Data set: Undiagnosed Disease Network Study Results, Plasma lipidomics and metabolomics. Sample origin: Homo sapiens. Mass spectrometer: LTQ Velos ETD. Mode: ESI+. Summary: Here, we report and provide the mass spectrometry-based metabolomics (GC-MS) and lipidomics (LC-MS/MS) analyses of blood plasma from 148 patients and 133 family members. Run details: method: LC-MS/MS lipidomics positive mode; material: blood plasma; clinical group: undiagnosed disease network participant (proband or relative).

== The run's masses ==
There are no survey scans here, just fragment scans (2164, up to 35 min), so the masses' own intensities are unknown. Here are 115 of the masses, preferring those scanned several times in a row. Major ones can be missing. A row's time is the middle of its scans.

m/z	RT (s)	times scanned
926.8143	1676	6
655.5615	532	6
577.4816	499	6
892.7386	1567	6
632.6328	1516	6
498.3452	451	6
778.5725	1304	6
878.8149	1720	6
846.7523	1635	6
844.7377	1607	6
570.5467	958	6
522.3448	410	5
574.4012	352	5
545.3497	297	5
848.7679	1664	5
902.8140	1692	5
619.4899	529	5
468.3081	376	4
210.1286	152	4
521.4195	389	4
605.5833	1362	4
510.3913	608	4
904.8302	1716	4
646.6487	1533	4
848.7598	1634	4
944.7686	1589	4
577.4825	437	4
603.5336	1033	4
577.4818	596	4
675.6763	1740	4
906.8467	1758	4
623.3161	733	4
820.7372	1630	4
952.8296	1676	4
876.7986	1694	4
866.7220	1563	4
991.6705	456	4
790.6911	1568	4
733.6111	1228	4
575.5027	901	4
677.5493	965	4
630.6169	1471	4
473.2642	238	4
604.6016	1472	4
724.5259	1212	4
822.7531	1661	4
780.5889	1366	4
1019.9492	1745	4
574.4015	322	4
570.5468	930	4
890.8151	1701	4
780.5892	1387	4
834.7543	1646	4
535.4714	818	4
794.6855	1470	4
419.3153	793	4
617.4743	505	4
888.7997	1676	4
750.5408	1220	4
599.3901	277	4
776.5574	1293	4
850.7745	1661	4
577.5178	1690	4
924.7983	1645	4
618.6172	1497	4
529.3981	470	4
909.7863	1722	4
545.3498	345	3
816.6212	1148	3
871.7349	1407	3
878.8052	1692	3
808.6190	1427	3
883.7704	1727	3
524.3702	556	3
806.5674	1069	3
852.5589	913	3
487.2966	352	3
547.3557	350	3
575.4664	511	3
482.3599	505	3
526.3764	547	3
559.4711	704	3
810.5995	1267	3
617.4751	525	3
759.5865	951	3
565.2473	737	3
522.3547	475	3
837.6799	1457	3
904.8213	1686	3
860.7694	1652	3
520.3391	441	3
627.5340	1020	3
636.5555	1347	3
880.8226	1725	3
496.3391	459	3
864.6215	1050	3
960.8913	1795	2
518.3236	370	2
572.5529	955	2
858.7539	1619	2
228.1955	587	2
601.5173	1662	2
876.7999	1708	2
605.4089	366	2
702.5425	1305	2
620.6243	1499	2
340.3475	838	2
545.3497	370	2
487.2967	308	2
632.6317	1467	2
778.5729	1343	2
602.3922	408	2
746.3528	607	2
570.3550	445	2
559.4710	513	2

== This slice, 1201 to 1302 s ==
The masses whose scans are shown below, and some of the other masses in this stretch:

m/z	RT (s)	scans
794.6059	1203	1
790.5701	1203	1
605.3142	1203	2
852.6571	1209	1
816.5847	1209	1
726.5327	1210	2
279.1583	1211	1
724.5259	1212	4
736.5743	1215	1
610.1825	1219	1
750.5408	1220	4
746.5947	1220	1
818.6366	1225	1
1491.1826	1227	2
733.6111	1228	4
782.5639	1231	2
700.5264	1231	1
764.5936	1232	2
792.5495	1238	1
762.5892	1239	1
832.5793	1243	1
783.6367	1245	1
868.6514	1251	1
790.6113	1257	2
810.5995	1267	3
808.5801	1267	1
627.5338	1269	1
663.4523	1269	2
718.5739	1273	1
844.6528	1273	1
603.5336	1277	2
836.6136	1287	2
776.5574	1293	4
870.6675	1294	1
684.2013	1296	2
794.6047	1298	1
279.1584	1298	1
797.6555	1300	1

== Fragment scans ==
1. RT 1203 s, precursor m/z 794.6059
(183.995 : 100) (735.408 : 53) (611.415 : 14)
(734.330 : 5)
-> Likely formula C46H84NO7P ([M+H]+, ion C46H85NO7P+). (p = 0.75) Likely class: Glycerophospholipids. This scan alone may not settle the call.

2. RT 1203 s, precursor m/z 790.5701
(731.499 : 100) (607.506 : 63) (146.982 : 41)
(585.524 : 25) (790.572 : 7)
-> Likely formula C44H82NO7P ([M+Na]+, ion C44H82NNaO7P+). (p = 0.75). Likely class: Glycerophospholipids.
Peak formulas, by exact mass:
146.982: C2H5NaO4P+
585.524: C39H69O3+
731.499: C41H73NaO7P+ (loss of C3H9N)
790.572: C44H82NNaO7P+ precursor

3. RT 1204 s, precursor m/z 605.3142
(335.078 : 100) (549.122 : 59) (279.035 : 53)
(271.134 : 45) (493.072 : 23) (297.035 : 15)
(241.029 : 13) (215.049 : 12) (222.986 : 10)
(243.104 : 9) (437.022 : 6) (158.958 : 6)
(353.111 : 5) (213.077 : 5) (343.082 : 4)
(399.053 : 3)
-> Composition C33H51O6P2+; not identified further. This scan alone may not settle the call.

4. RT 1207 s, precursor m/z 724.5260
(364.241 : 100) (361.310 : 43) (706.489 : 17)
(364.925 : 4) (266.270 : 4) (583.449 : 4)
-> Ion formula probably C41H75NO7P+. (p = 0.79).
Peak formulas, by exact mass:
361.310: C24H41O2+

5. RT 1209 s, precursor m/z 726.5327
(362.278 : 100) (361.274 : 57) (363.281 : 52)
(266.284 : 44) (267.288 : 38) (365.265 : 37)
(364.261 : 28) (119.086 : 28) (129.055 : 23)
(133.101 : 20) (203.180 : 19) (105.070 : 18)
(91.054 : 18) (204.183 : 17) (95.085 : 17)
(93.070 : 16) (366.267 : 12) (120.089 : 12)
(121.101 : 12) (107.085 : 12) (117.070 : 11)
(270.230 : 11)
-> Ion formula probably C41H75NO7P+. The selected precursor is its M+2 isotope peak. (p = 0.65)

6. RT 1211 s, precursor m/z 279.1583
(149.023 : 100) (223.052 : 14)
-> Likely formula C16H22O4 ([M+H]+, ion C16H23O4+). (p = 0.78). Likely class: Benzene and substituted derivatives.
Candidates for C16H22O4 [M+H]+, with the chance of each:
Dibutyl phthalate, CCCCOC(=O)c1ccccc1C(=O)OCCCC, p=27%
Diisobutyl phthalate, CC(C)COC(=O)c1ccccc1C(=O)OCC(C)C, p=6%
Octyl hydrogen phthalate, CCCCCCCCOC(=O)c1ccccc1C(=O)O, p=4%
something else, p=63%
Peak formulas, by exact mass:
149.023: C8H5O3+ (loss of C8H18O)

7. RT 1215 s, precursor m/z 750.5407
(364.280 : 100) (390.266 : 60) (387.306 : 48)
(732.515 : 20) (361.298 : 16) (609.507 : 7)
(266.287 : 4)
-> Ion formula probably C43H77NO7P+. This scan alone may not settle the call.

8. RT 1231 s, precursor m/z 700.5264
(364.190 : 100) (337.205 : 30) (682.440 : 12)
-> Likely the lipid PE 34:1 (C39H76NO8P, [M+H-H2O]+). This scan alone may not settle the call. (p = 0.71).
Peak formulas, by exact mass:
337.205: C22H27NO2+•
364.190: C16H31NO6P+

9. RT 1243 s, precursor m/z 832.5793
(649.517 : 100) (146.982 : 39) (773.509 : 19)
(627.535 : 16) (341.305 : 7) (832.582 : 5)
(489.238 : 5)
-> Tentatively the lipid PC 38:4 (C46H84NO8P, [M+Na]+). (p = 0.50).
Peak formulas, by exact mass:
146.982: C2H5NaO4P+
341.305: C21H41O3+
489.238: C25H39NaO6P+
627.535: C41H71O4+
773.509: C43H75NaO8P+ (loss of C3H9N)
832.582: C46H84NNaO8P+ precursor

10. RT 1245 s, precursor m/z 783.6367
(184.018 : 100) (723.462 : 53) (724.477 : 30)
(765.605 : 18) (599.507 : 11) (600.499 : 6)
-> Likely the lipid SM 40:3;O2 (C45H87N2O6P, [M+H]+). This scan alone may not settle the call. (p = 0.71).
Peak formulas, by exact mass:
765.605: C45H84NO6P+•

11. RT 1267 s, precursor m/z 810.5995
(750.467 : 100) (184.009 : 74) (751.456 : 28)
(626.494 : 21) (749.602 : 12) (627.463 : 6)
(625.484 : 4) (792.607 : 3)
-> Ion formula probably C46H85NO8P+. This scan alone may not settle the call. Much of the strong signal is not assigned to this ion.

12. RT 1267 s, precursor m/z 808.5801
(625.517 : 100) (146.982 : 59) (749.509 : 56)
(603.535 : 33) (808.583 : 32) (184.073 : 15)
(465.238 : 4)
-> Ion formula probably C44H84NNaO8P+. (p = 0.64). Likely class: Glycerophospholipids.
Peak formulas, by exact mass:
146.982: C2H5NaO4P+
603.535: C39H71O4+
749.509: C41H75NaO8P+ (loss of C3H9N)
808.583: C44H84NNaO8P+ precursor

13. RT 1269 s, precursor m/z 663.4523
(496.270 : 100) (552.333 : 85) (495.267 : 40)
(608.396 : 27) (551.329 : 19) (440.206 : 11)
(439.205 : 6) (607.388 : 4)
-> [M+H]+ of C42H63O4P, probably Tris(2,4-di-tert-butylphenyl)phosphate, CC(C)(C)c1ccc(OP(=O)(Oc2ccc(C(C)(C)C)cc2C(C)(C)C)Oc2ccc(C(C)(C)C)cc2C(C)(C)C)c(C(C)(C)C)c1.

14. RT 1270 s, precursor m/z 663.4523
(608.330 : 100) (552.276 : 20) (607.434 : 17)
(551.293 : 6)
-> Composition C42H64O4P+; not identified further. This scan alone may not settle the call. Much of the strong signal is not assigned to this ion.

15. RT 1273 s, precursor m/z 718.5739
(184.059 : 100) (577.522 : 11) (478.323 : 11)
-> Ion formula probably C40H81NO7P+.

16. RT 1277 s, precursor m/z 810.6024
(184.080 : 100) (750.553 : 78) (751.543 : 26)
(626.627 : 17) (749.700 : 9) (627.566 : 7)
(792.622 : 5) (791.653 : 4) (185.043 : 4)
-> Ion formula probably C46H85NO8P+. This scan alone may not settle the call.

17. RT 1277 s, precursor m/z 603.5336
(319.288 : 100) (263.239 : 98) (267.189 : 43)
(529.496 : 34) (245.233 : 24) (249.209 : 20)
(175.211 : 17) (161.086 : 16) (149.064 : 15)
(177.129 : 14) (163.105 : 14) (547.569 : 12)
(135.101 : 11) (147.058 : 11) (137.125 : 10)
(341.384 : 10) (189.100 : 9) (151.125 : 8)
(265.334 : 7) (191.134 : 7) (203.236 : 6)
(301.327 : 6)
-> Ion formula probably C39H71O4+. This scan alone may not settle the call. Much of the strong signal is not assigned to this ion.

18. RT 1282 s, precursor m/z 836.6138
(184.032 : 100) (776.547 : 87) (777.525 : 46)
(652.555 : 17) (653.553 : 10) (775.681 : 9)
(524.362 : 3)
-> Ion formula probably C48H87NO8P+. This scan alone may not settle the call.

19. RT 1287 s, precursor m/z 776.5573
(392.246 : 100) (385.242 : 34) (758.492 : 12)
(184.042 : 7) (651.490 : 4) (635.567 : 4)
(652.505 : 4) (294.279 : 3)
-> Ion formula probably C45H79NO7P+. This scan alone may not settle the call.

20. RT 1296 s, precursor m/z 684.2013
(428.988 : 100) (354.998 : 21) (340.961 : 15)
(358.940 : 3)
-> Reads as siloxane background ion. This scan alone may not settle the call. (p = 0.93)

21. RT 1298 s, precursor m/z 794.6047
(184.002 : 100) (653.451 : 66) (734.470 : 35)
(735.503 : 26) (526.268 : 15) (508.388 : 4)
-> Ion formula probably C46H85NO7P+. This scan alone may not settle the call.

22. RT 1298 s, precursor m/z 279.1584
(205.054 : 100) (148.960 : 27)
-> Ion formula probably C16H23O4+. Much of the strong signal is not assigned to this ion.

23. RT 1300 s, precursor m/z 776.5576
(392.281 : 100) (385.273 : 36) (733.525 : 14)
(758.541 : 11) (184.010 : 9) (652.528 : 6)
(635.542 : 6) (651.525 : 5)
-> Tentatively the lipid PE O-40:7 (C45H78NO7P, [M+H]+). This scan alone may not settle the call. (p = 0.68).
Peak formulas, by exact mass:
385.273: C25H37O3+
392.281: C23H38NO4+
635.542: C43H71O3+ (loss of C2H8NO4P)

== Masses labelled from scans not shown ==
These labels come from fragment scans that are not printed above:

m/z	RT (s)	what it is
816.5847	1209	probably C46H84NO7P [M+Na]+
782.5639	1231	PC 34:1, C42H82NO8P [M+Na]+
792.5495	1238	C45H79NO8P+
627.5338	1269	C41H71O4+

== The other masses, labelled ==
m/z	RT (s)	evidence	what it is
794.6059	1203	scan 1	probably C46H84NO7P [M+H]+
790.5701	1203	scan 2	probably C44H82NO7P [M+Na]+
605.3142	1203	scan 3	probably C33H51O6P2+
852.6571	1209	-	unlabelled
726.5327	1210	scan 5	perhaps an isotope peak of C41H75NO7P+
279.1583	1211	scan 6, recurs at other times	probably C16H22O4 [M+H]+ (perhaps background, or a peak's tail)
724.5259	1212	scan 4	tentatively C41H75NO7P+
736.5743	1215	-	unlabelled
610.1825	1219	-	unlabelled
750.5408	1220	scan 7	tentatively C43H77NO7P+
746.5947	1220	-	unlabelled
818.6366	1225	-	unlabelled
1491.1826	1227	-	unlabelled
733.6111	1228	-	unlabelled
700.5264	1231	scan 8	likely PE 34:1, C39H76NO8P [M+H-H2O]+
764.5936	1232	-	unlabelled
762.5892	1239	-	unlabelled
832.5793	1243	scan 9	tentatively PC 38:4, C46H84NO8P [M+Na]+
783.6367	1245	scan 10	likely SM 40:3;O2, C45H87N2O6P [M+H]+
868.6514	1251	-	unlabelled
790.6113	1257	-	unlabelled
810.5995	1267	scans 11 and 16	tentatively C46H85NO8P+ (the spectrum may be mixed)
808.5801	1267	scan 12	tentatively C44H84NNaO8P+
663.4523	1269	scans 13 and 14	likely Tris(2,4-di-tert-butylphenyl)phosphate, C42H63O4P [M+H]+, usually a lab contaminant
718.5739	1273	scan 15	tentatively C40H81NO7P+
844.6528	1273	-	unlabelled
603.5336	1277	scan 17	tentatively C39H71O4+ (the spectrum may be mixed)
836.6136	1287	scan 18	tentatively C48H87NO8P+
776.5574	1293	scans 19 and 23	tentatively PE O-40:7, C45H78NO7P [M+H]+
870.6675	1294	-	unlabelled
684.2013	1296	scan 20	probably a siloxane background ion
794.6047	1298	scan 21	tentatively C46H85NO7P+
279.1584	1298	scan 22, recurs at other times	tentatively C16H23O4+ (the spectrum may be mixed) (perhaps background, or a peak's tail)
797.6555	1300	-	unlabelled